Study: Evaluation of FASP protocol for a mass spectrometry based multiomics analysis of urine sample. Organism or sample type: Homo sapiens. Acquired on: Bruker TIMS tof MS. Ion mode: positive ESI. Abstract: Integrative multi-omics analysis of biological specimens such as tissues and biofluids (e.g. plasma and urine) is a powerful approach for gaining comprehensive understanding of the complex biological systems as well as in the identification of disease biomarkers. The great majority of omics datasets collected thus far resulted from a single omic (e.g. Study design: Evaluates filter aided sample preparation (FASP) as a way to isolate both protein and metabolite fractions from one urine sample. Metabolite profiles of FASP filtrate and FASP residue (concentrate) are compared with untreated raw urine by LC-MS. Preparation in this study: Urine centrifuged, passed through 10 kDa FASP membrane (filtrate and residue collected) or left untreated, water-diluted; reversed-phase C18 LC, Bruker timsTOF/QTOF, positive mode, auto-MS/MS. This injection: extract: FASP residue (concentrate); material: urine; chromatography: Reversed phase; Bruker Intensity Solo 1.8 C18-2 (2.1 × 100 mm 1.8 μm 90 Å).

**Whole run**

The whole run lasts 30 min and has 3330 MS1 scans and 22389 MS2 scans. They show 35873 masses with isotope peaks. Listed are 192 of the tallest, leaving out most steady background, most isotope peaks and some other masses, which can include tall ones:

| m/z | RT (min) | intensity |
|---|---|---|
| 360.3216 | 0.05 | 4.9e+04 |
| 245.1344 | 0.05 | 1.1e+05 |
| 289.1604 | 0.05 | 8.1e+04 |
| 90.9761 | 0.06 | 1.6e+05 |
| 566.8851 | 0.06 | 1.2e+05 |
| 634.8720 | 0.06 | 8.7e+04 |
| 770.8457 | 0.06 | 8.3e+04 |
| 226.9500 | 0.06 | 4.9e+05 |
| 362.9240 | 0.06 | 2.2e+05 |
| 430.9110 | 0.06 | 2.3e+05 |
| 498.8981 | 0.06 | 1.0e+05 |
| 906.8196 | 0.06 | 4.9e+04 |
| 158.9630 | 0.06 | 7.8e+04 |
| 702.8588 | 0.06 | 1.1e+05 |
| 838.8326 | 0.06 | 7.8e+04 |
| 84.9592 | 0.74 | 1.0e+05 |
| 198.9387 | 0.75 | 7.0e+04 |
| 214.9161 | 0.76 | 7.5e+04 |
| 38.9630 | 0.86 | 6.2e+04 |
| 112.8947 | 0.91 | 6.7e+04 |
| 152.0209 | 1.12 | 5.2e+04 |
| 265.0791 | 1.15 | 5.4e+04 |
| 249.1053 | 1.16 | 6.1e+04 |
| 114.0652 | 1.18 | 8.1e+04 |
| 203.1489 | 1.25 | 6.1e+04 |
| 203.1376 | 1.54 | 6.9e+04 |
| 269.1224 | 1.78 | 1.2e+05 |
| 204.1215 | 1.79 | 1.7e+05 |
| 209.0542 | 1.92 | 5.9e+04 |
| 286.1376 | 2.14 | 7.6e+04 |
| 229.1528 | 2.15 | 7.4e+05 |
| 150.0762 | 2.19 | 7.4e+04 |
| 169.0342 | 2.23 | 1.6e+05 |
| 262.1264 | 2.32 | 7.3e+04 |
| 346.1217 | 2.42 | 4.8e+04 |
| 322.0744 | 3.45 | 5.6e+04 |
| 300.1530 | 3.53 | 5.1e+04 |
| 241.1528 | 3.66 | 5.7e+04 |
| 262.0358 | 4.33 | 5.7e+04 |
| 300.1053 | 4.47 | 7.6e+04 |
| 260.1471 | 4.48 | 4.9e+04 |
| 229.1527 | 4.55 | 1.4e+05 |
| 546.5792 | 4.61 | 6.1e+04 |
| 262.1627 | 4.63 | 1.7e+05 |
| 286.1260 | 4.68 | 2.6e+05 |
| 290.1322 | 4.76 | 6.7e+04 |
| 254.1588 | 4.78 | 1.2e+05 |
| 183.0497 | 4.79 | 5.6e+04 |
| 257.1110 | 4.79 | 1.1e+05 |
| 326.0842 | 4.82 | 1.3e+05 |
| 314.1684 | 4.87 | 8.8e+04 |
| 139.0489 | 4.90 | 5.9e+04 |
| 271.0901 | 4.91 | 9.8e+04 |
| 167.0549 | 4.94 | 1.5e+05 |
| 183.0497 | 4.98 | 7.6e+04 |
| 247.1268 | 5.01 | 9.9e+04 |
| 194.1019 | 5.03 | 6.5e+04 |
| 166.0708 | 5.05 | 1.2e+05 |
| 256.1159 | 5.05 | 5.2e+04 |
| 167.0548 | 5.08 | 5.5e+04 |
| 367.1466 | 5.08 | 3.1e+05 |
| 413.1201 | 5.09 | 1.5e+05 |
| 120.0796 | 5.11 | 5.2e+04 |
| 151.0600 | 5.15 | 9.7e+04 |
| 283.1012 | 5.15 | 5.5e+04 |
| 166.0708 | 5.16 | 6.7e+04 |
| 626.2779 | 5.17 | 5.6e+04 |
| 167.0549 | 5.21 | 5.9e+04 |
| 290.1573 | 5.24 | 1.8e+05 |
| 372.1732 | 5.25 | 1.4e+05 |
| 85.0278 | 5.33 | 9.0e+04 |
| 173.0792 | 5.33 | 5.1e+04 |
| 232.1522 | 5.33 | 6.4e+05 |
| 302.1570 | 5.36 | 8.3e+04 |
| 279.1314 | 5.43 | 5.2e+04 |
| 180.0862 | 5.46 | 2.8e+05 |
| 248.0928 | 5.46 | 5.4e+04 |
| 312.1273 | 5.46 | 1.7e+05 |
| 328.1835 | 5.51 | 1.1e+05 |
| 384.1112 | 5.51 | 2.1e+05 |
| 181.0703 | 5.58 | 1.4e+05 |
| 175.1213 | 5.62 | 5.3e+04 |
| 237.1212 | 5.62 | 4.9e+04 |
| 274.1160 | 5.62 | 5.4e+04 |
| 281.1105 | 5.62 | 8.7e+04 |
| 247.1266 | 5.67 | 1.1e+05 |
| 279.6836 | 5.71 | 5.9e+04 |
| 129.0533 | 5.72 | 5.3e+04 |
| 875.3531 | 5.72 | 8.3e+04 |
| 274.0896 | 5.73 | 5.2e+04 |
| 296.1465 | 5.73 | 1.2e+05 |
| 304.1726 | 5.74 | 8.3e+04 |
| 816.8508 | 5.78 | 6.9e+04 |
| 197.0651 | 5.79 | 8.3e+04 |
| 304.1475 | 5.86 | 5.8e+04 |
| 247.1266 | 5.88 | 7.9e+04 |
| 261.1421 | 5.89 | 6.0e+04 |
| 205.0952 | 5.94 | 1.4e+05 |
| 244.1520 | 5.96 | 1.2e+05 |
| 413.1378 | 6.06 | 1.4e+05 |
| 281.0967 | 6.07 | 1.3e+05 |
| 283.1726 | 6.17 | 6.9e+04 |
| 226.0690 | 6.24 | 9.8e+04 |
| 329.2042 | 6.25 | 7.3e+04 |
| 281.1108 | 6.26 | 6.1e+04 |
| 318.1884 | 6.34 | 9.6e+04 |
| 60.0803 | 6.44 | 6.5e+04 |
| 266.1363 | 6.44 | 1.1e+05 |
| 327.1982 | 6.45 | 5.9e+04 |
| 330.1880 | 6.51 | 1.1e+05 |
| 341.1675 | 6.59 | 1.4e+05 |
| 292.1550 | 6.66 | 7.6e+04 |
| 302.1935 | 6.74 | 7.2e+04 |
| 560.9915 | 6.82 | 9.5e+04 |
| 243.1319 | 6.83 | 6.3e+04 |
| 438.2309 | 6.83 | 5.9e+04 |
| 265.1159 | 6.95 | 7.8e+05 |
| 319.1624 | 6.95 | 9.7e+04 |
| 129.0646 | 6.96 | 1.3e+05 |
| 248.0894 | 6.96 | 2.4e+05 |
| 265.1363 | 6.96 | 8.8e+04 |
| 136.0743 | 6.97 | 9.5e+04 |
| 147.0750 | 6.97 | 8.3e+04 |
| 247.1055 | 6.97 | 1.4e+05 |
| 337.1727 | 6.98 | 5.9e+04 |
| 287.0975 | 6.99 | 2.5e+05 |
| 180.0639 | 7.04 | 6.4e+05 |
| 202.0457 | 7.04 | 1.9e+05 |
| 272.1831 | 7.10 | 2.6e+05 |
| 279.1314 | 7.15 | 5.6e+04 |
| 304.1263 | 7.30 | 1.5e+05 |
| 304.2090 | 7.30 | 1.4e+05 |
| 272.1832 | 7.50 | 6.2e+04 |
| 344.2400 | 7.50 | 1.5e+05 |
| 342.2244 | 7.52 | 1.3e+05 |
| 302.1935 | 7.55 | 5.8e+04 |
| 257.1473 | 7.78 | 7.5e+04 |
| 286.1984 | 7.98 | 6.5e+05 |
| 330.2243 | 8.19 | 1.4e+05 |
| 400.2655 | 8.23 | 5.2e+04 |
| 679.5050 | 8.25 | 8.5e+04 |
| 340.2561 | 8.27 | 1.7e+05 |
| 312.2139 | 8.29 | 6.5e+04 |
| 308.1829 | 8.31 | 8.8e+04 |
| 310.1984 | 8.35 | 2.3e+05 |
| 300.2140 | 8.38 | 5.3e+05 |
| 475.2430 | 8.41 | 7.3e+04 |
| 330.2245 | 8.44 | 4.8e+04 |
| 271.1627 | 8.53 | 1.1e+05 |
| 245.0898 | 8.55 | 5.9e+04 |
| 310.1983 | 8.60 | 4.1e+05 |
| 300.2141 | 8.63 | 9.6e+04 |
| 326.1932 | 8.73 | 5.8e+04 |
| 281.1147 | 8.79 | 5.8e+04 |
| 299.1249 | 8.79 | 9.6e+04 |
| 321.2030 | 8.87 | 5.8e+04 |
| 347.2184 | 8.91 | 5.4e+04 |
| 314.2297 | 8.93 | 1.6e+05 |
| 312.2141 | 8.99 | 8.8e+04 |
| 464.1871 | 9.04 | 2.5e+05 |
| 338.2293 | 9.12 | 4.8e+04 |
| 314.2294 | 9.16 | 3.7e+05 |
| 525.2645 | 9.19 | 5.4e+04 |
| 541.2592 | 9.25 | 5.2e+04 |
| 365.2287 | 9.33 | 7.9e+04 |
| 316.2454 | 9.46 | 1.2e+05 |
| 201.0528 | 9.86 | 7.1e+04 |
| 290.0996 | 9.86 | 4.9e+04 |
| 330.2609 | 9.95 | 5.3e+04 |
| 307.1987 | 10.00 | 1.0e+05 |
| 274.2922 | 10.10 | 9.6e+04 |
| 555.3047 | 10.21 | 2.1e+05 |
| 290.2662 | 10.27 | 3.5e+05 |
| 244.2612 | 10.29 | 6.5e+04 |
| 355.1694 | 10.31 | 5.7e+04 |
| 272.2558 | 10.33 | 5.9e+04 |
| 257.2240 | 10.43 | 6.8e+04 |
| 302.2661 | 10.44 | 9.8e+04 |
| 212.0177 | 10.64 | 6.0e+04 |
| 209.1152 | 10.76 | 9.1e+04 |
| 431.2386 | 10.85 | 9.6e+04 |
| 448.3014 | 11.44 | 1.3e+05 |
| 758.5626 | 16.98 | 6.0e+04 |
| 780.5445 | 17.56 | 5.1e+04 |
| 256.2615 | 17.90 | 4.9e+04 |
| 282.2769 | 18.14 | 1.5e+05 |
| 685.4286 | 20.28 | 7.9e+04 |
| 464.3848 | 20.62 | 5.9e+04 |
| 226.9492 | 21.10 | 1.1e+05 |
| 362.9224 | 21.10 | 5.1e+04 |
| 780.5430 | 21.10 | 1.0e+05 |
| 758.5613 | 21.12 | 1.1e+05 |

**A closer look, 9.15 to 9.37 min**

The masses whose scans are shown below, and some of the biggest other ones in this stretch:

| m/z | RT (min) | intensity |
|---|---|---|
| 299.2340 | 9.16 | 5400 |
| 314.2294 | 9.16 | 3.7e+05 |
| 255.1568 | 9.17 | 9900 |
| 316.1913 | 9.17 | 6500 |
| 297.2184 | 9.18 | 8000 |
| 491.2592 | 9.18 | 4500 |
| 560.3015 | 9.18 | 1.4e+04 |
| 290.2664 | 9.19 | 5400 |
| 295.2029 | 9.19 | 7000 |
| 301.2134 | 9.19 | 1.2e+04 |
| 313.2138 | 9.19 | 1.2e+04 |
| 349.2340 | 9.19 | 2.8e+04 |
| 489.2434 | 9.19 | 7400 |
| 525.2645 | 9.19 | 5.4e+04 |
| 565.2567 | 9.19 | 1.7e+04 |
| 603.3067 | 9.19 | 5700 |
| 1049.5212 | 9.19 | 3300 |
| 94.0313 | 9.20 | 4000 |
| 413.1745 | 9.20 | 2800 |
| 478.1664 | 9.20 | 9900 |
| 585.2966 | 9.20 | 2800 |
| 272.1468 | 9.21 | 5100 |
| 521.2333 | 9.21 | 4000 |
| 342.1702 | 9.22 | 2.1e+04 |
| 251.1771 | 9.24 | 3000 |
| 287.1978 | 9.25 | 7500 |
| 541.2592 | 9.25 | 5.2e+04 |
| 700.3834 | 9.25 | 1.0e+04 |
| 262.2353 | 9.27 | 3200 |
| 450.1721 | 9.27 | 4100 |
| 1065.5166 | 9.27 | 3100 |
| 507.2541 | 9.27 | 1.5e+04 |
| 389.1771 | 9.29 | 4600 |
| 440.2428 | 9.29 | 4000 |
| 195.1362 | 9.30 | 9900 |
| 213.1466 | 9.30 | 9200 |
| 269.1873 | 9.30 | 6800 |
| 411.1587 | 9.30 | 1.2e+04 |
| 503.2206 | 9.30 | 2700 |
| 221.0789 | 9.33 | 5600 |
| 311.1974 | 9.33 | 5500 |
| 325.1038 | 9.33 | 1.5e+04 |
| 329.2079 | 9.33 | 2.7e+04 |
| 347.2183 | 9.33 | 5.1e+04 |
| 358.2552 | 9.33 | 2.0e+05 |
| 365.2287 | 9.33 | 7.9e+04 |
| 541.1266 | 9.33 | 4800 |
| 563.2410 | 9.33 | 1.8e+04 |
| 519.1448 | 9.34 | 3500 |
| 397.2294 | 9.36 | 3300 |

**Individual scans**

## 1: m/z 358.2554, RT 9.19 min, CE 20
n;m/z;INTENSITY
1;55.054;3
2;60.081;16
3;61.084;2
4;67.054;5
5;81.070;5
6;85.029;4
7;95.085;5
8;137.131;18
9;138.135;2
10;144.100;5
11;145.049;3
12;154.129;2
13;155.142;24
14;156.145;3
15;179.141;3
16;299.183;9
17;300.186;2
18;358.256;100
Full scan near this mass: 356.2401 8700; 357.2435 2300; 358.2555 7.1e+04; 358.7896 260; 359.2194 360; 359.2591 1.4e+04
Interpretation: Tentatively the lipid CAR 12:1;O (C19H35NO5, [M+H]+). Confidence 0.59.
Peak formulas, by exact mass: 358.256: precursor; 299.183: C16H27O5+ (C3H9N lost); 155.142: C10H19O+; 145.049: C6H9O4+; 144.100: C7H14NO2+; 137.131: C10H17+; 95.085: C7H11+; 85.029: C4H5O2+; 81.070: C6H9+; 67.054: C5H7+; 60.081: C3H10N+; 55.054: C4H7+

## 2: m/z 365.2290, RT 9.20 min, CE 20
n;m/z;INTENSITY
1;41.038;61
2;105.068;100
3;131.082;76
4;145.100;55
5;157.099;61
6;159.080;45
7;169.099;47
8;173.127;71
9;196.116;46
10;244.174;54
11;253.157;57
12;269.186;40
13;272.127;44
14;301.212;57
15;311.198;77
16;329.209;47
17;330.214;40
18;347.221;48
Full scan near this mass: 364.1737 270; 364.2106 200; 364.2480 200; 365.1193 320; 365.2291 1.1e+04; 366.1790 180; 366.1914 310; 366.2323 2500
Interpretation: Ion formula C21H33O5+; adduct and structure open. Some main peaks are unassigned, so the spectrum may be mixed.

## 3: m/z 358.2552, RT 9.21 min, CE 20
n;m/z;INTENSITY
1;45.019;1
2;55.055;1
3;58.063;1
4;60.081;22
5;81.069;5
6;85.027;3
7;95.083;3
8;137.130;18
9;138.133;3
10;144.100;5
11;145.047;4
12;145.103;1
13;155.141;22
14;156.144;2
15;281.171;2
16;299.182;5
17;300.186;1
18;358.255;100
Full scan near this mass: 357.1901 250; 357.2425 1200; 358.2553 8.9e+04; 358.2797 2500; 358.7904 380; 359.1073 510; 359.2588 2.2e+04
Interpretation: Tentatively the lipid CAR 12:1;O (C19H35NO5, [M+H]+). Confidence 0.60.
Peak formulas, by exact mass: 358.255: precursor; 155.141: C10H19O+; 144.100: C7H14NO2+; 85.027: C4H5O2+; 81.069: C6H9+; 60.081: C3H10N+

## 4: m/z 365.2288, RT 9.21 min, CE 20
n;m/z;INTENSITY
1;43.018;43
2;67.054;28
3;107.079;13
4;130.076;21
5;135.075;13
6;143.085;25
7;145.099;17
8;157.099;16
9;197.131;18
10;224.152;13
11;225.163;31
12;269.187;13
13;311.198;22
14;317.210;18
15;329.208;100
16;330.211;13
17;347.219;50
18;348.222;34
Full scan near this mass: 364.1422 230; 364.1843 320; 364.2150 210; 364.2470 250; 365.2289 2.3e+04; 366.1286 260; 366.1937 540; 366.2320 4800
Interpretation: Ion formula C21H33O5+; adduct and structure open. Confidence 1.00.
Ranked candidates for C21H32O5 [M+H]+: Tetrahydrocortisone, CC12CCC(O)CC1CCC1C2C(=O)CC2(C)C1CCC2(O)C(=O)CO (17%); 5beta-dihydrocortisol, CC12CCC(=O)CC1CCC1C2C(O)CC2(C)C1CCC2(O)C(=O)CO (8%); 20alpha-Dihydrocortisol, CC12CCC(=O)C=C1CCC1C2C(O)CC2(C)C1CCC2(O)C(O)CO (6%); something else (69%)
Peak formulas, by exact mass: 347.219: C21H31O4+ (H2O lost); 329.208: C21H29O3+ (2 H2O lost); 317.210: C20H29O3+ (CH4O2 lost); 311.198: C21H27O2+ (3 H2O lost); 197.131: C15H17+; 157.099: C12H13+; 145.099: C11H13+; 143.085: C11H11+; 130.076: C10H10+•; 67.054: C5H7+; 43.018: C2H3O+

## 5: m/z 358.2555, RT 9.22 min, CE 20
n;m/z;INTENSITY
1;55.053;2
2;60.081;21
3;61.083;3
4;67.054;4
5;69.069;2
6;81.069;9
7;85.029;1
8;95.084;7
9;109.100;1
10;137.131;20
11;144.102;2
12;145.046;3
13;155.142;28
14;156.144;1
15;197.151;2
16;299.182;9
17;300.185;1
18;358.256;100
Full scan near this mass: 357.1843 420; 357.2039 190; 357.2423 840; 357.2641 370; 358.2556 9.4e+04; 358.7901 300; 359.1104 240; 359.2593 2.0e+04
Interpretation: Tentatively the lipid CAR 12:1;O (C19H35NO5, [M+H]+). Confidence 0.60.
Peak formulas, by exact mass: 358.256: precursor; 155.142: C10H19O+; 144.102: C7H14NO2+; 137.131: C10H17+; 109.100: C8H13+; 95.084: C7H11+; 81.069: C6H9+; 69.069: C5H9+; 67.054: C5H7+; 60.081: C3H10N+; 55.053: C4H7+

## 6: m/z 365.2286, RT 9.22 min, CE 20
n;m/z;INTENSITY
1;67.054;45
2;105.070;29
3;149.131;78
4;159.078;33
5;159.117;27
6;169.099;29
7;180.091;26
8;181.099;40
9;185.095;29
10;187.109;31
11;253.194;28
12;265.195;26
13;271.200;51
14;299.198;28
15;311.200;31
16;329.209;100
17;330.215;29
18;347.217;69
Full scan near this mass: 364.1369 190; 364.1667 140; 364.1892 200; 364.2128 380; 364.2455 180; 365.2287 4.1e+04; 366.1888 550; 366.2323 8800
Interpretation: Ion formula C21H33O5+; adduct and structure open.

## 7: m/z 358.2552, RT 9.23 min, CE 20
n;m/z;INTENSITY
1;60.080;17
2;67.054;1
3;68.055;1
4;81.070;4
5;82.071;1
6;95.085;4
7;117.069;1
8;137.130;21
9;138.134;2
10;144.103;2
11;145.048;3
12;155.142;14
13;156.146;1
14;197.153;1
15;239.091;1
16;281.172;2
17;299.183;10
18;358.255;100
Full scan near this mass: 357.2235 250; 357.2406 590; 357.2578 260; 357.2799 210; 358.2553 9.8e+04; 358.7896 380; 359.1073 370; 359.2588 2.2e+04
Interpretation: Ion formula probably C19H36NO5+. Confidence 0.64.
Peak formulas, by exact mass: 358.255: precursor; 299.183: C16H27O5+ (C3H9N lost); 281.172: C16H25O4+; 197.153: C12H21O2+ (C7H15NO3 lost); 155.142: C10H19O+; 145.048: C6H9O4+; 95.085: C7H11+; 81.070: C6H9+; 67.054: C5H7+; 60.080: C3H10N+

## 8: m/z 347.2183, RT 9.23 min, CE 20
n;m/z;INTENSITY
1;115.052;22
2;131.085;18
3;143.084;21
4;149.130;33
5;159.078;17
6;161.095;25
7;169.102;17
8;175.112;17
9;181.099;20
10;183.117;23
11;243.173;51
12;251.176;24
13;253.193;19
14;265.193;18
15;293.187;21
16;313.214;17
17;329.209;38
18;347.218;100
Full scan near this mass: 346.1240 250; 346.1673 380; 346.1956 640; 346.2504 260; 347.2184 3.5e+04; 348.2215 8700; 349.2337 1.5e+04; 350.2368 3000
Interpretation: Appears at about the same time as scan 4, whose fragments include this mass, so it may be a piece formed before the scan. Without that clue: Ion formula C21H31O4+; adduct and structure open. Confidence 0.98.
Peak formulas, by exact mass: 347.218: precursor; 329.209: C21H29O3+ (H2O lost); 293.187: C21H25O+ (3 H2O lost); 265.193: C20H25+; 253.193: C19H25+ (C2H6O4 lost); 243.173: C17H23O+ (C4H8O3 lost); 181.099: C14H13+; 161.095: C11H13O+ (C10H18O3 lost); 159.078: C11H11O+ (C10H20O3 lost); 149.130: C11H17+ (C10H14O4 lost); 143.084: C11H11+; 131.085: C10H11+; 115.052: C9H7+

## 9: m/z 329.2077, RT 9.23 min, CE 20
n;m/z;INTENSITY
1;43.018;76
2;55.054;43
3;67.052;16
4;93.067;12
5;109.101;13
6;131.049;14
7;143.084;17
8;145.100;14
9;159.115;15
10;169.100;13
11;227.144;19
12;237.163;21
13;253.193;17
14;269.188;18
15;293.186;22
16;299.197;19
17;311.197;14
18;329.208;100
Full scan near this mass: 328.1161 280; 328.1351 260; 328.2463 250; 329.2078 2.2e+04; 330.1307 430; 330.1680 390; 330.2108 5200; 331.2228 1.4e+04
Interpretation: Elutes with scan 4, which has this ion among its fragments, so it may be a piece formed before the scan. Going by this scan only: Ion formula C21H29O3+; adduct and structure open. Confidence 0.99.
Ranked candidates for C21H28O3 [M+H]+: Nomegestrol, CC(=O)C1(O)CCC2C3C=C(C)C4=CC(=O)CCC4C3CCC21C (23%); CC12CCC3C4CCC(=O)C=C4CCC3C1CCC21CCC(=O)O1 (13%); Segesterone, C=C1CC2C3CCC4=CC(=O)CCC4C3CCC2(C)C1(O)C(C)=O (9%); something else (55%)
Peak formulas, by exact mass: 329.208: precursor; 269.188: C19H25O+ (C2H4O2 lost); 253.193: C19H25+ (C2H4O3 lost); 237.163: C18H21+ (C3H8O3 lost); 169.100: C13H13+ (C8H16O3 lost); 159.115: C12H15+ (C9H14O3 lost); 145.100: C11H13+ (C10H16O3 lost); 143.084: C11H11+ (C10H18O3 lost); 131.049: C9H7O+ (C12H22O2 lost); 109.101: C8H13+; 55.054: C4H7+; 43.018: C2H3O+

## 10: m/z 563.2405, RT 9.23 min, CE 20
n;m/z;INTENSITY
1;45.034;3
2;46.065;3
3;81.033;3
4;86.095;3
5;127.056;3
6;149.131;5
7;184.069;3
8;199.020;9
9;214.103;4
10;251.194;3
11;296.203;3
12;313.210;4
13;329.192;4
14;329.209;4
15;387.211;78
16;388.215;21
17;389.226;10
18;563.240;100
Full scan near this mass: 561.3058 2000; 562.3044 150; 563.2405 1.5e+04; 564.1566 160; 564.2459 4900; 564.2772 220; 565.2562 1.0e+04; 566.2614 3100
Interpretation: Ion formula probably C27H40NaO11+. Confidence 0.81.
Peak formulas, by exact mass: 563.240: precursor; 389.226: C21H34NaO5+ (C6H6O6 lost); 387.211: C21H32NaO5+ (C6H8O6 lost); 329.209: C21H29O3+; 199.020: C6H8NaO6+; 149.131: C11H17+; 81.033: C5H5O+

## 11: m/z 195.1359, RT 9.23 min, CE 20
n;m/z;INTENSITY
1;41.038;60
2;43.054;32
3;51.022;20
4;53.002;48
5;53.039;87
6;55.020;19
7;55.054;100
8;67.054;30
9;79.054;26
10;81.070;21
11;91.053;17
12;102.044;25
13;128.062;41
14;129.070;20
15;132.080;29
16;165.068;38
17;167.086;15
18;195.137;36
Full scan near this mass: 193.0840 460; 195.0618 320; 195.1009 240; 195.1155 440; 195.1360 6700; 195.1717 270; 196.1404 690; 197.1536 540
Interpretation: Ion formula C12H19O2+; adduct and structure open. Confidence 0.98.
Peak formulas, by exact mass: 195.137: precursor; 129.070: C10H9+; 91.053: C7H7+ (C5H12O2 lost); 79.054: C6H7+ (C6H12O2 lost); 67.054: C5H7+ (C7H12O2 lost); 55.054: C4H7+ (C8H12O2 lost); 53.039: C4H5+ (C8H14O2 lost); 53.002: C3HO+ (C9H18O lost); 51.022: C4H3+ (C8H16O2 lost); 43.054: C3H7+ (C9H12O2 lost); 41.038: C3H5+ (C9H14O2 lost)

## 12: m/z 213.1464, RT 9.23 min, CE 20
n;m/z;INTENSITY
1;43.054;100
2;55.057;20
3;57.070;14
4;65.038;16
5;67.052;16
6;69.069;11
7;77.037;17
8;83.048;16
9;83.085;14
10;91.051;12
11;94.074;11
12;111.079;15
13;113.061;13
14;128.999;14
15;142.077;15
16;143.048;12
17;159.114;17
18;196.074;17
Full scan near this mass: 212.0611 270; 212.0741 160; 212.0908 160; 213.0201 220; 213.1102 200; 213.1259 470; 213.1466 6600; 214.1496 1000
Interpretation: Ion formula C12H21O3+; adduct and structure open. Confidence 0.99.
Ranked candidates for C12H20O3 [M+H]+: Dihydrojasmonic Acid, CCCCCC1C(=O)CCC1CC(=O)O (23%); something else (77%)
Peak formulas, by exact mass: 111.079: C7H11O+ (C5H10O2 lost); 83.085: C6H11+ (C6H10O3 lost); 83.048: C5H7O+ (C7H14O2 lost); 69.069: C5H9+ (C7H12O3 lost); 65.038: C5H5+ (C7H16O3 lost); 57.070: C4H9+ (C8H12O3 lost); 43.054: C3H7+ (C9H14O3 lost)

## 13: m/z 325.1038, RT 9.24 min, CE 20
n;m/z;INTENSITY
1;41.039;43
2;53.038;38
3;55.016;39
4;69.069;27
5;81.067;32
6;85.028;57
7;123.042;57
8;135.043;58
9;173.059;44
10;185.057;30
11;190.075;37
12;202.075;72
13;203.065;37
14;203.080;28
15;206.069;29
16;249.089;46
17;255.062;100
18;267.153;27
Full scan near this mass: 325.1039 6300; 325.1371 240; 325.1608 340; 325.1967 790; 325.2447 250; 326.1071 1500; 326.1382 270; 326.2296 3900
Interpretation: Ion formula probably C19H17O5+. Some main peaks are unassigned, so the spectrum may be mixed.

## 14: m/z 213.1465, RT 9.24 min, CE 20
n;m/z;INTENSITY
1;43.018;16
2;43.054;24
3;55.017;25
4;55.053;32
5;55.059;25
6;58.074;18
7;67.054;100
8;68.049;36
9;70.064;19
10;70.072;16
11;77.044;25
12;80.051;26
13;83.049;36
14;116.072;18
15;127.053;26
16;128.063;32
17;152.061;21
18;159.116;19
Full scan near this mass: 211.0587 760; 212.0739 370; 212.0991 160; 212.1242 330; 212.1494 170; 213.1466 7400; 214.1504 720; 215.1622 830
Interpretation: Precursor loses 3 H2O to 159.116. Fragments with one fitting formula: 83.049 C5H7O+, 67.054 C5H7+, 55.017 C3H3O+, 43.054 C3H7+, 43.018 C2H3O+. No confident formula. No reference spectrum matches.

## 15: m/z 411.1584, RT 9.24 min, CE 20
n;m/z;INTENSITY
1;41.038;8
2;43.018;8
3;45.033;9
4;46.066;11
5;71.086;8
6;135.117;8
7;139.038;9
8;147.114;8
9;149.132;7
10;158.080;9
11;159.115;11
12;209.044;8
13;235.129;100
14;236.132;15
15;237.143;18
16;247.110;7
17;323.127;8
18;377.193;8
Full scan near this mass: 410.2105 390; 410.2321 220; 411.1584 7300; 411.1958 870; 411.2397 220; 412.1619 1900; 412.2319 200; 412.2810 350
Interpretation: Ion formula C18H28NaO9+; adduct and structure open. This ion alone may not settle the call. Confidence 0.92.
Peak formulas, by exact mass: 235.129: C12H20NaO3+ (C6H8O6 lost); 209.044: C10H9O5+; 159.115: C12H15+; 149.132: C11H17+; 139.038: C7H7O3+; 135.117: C10H15+; 71.086: C5H11+; 45.033: C2H5O+; 43.018: C2H3O+; 41.038: C3H5+

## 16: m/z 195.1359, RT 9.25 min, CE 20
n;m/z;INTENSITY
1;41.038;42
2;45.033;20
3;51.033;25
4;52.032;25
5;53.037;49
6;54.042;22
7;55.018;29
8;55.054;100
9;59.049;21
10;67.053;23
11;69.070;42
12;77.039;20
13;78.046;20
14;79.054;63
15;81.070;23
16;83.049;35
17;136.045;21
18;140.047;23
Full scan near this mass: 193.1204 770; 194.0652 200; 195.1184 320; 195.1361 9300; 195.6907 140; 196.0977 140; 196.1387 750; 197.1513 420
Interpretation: Ion formula C12H19O2+; adduct and structure open. Confidence 0.98.
Peak formulas, by exact mass: 83.049: C5H7O+ (C7H12O lost); 81.070: C6H9+ (C6H10O2 lost); 79.054: C6H7+ (C6H12O2 lost); 78.046: C6H6+•; 77.039: C6H5+ (C6H14O2 lost); 69.070: C5H9+ (C7H10O2 lost); 67.053: C5H7+ (C7H12O2 lost); 59.049: C3H7O+ (C9H12O lost); 55.054: C4H7+ (C8H12O2 lost); 55.018: C3H3O+ (C9H16O lost); 53.037: C4H5+ (C8H14O2 lost); 45.033: C2H5O+ (C10H14O lost); 41.038: C3H5+ (C9H14O2 lost)

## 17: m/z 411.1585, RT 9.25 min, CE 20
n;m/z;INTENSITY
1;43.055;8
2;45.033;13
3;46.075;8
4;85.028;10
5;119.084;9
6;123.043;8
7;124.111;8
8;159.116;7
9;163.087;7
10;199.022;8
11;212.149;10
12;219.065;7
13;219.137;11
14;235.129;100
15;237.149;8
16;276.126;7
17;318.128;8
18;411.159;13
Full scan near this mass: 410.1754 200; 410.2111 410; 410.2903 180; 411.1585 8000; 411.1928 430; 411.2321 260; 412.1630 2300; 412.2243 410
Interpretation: Ion formula C18H28NaO9+; adduct and structure open. This ion alone may not settle the call. Confidence 0.93.
Peak formulas, by exact mass: 411.159: precursor; 235.129: C12H20NaO3+ (C6H8O6 lost); 219.137: C14H19O2+ (C4H9NaO7 lost); 199.022: C8H7O6+; 159.116: C12H15+; 123.043: C7H7O2+; 119.084: C9H11+; 85.028: C4H5O2+; 45.033: C2H5O+

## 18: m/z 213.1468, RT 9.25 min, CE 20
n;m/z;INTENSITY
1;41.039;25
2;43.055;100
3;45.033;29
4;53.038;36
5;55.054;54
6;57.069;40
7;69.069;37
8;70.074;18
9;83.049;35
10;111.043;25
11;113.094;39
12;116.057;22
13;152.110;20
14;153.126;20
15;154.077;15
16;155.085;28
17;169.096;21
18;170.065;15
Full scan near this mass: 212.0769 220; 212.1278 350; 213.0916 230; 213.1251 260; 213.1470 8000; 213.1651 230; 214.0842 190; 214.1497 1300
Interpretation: Ion formula probably C12H21O3+. Confidence 0.76.
Peak formulas, by exact mass: 153.126: C10H17O+ (C2H4O2 lost); 113.094: C7H13O+ (C5H8O2 lost); 111.043: C6H7O2+ (C6H14O lost); 83.049: C5H7O+ (C7H14O2 lost); 69.069: C5H9+ (C7H12O3 lost); 57.069: C4H9+ (C8H12O3 lost); 55.054: C4H7+ (C8H14O3 lost); 53.038: C4H5+ (C8H16O3 lost); 45.033: C2H5O+ (C10H16O2 lost); 43.055: C3H7+ (C9H14O3 lost); 41.039: C3H5+ (C9H16O3 lost)

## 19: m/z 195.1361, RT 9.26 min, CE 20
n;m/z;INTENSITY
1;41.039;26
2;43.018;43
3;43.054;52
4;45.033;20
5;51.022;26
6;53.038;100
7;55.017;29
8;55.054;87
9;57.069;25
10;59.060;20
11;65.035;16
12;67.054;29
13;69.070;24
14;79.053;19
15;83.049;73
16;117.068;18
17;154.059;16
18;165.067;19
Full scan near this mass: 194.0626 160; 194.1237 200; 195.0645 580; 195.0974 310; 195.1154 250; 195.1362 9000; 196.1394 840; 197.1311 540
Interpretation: Ion C12H19O2+, likely [M+H]+ of C12H18O2; structure open. Confidence 0.83.
Peak formulas, by exact mass: 83.049: C5H7O+ (C7H12O lost); 79.053: C6H7+ (C6H12O2 lost); 69.070: C5H9+ (C7H10O2 lost); 67.054: C5H7+ (C7H12O2 lost); 57.069: C4H9+ (C8H10O2 lost); 55.054: C4H7+ (C8H12O2 lost); 55.017: C3H3O+ (C9H16O lost); 53.038: C4H5+ (C8H14O2 lost); 51.022: C4H3+ (C8H16O2 lost); 45.033: C2H5O+ (C10H14O lost); 43.054: C3H7+ (C9H12O2 lost); 43.018: C2H3O+ (C10H16O lost); 41.039: C3H5+ (C9H14O2 lost)

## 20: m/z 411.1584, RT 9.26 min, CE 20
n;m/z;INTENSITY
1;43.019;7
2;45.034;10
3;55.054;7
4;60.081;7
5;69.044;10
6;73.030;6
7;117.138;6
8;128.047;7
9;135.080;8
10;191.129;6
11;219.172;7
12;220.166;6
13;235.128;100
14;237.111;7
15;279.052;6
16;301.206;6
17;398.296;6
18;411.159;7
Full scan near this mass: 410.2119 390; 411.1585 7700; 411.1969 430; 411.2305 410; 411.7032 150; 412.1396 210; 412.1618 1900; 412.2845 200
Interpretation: Ion formula C18H28NaO9+; adduct and structure open. This ion alone may not settle the call. Confidence 0.93.
Peak formulas, by exact mass: 411.159: precursor; 237.111: C13H17O4+ (C5H11NaO5 lost); 235.128: C12H20NaO3+ (C6H8O6 lost); 219.172: C15H23O+ (C3H5NaO8 lost); 135.080: C9H11O+; 55.054: C4H7+

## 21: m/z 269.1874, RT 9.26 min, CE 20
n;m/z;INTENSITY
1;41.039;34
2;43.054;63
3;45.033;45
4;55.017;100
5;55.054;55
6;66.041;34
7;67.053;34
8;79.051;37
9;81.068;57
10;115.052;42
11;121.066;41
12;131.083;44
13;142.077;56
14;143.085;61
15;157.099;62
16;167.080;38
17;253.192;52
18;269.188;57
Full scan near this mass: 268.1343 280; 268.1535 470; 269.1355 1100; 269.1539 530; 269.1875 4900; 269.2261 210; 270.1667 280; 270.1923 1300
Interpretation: Ion formula probably C19H25O+.

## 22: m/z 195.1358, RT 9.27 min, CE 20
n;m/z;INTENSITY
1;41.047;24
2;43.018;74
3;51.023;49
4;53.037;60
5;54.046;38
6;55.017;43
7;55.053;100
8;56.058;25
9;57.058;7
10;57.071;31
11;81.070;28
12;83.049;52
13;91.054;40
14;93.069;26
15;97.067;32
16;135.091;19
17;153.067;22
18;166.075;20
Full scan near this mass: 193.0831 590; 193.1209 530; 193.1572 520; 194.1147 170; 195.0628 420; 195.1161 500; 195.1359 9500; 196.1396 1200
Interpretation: Ion formula probably C12H19O2+. Confidence 0.60.
Peak formulas, by exact mass: 93.069: C7H9+ (C5H10O2 lost); 91.054: C7H7+ (C5H12O2 lost); 83.049: C5H7O+ (C7H12O lost); 55.053: C4H7+ (C8H12O2 lost); 55.017: C3H3O+ (C9H16O lost); 51.023: C4H3+ (C8H16O2 lost); 43.018: C2H3O+ (C10H16O lost)

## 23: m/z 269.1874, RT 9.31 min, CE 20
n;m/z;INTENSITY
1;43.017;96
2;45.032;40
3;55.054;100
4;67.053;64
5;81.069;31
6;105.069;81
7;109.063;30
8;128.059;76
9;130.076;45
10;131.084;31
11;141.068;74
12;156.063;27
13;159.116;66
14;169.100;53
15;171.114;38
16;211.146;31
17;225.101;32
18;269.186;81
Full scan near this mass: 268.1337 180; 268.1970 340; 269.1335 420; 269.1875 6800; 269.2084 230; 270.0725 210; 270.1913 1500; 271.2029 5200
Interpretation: Candidate ion formulas, none certain: C19H25O+ 0.63. Assuming C19H25O+: fragments: 211.146 C16H19+, 169.100 C13H13+, 159.116 C12H15+, 131.084 C10H11+, 109.063 C7H9O+, 105.069 C8H9+, 81.069 C6H9+, 67.053 C5H7+, 55.054 C4H7+, 45.032 C2H5O+, 43.017 C2H3O+. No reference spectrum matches.

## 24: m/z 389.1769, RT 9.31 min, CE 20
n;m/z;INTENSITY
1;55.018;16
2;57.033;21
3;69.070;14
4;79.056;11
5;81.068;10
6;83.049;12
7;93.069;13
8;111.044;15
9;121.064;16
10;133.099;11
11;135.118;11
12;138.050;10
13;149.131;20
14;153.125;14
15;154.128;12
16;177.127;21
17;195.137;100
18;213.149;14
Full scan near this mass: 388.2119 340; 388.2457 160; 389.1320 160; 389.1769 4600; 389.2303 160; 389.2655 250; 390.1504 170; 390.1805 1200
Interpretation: Ion formula C18H29O9+; adduct and structure open. Confidence 0.95.
Peak formulas, by exact mass: 195.137: C12H19O2+ (C6H10O7 lost); 177.127: C12H17O+; 149.131: C11H17+; 121.064: C8H9O+; 93.069: C7H9+; 83.049: C5H7O+; 69.070: C5H9+; 57.033: C3H5O+; 55.018: C3H3O+

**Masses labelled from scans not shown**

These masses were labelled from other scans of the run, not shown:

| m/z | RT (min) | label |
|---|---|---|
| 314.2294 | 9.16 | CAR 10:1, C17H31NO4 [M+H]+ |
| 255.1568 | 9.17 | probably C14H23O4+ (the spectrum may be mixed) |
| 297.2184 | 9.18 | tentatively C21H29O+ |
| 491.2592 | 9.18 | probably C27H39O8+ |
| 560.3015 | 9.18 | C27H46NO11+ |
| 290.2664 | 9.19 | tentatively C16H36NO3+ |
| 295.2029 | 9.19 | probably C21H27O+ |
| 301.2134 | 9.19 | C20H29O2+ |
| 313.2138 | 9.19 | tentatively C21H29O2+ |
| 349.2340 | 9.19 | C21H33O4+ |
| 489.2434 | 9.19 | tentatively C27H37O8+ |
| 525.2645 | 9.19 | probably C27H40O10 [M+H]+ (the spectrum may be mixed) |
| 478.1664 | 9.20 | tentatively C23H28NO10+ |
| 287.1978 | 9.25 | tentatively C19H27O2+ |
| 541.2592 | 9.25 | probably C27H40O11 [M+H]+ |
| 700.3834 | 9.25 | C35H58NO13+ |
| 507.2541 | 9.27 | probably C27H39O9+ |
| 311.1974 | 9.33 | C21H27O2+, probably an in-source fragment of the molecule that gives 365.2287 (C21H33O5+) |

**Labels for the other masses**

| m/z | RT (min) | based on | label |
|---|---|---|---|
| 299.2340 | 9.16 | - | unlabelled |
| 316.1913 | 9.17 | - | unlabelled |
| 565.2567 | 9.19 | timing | probably [M+Na]+ of the molecule that gives 560.3015 (C27H42O11) |
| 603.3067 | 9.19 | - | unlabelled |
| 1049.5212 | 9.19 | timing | probably [2M+H]+ of the molecule that gives 525.2645 (C27H40O10) |
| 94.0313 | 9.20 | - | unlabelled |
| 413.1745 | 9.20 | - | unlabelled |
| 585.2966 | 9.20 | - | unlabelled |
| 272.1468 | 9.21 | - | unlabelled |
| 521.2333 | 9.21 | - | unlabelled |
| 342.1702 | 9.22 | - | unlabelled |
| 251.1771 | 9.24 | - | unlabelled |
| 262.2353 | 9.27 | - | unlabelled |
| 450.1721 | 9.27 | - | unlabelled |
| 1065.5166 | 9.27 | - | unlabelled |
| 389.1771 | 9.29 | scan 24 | C18H29O9+ |
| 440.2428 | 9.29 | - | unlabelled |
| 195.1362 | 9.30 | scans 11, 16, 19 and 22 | probably C12H18O2 [M+H]+ |
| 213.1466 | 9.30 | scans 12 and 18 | C12H21O3+ |
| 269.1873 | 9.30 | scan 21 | tentatively C19H25O+ |
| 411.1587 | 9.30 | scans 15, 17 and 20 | probably C18H28NaO9+ |
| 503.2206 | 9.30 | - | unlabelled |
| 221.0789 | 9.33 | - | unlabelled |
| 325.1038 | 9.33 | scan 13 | tentatively C19H17O5+ (the spectrum may be mixed) |
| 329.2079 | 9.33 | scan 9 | C21H29O3+ |
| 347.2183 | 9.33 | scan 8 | C21H31O4+ |
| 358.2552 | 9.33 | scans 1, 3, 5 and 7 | tentatively CAR 12:1;O, C19H35NO5 [M+H]+ |
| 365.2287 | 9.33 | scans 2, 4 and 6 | probably C21H33O5+ (the spectrum may be mixed) |
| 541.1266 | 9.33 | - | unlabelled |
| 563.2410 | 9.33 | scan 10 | tentatively C27H40NaO11+ |
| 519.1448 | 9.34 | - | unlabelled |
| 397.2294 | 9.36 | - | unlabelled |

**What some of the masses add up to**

- At 9.18 min, 2 masses probably come from one molecule, C27H42O11: 560.3015 [M+NH4]+ and 565.2567 [M+Na]+.
- At 9.19 min, 2 masses probably come from one molecule, C27H40O10: 525.2645 [M+H]+ and 1049.5212 [2M+H]+.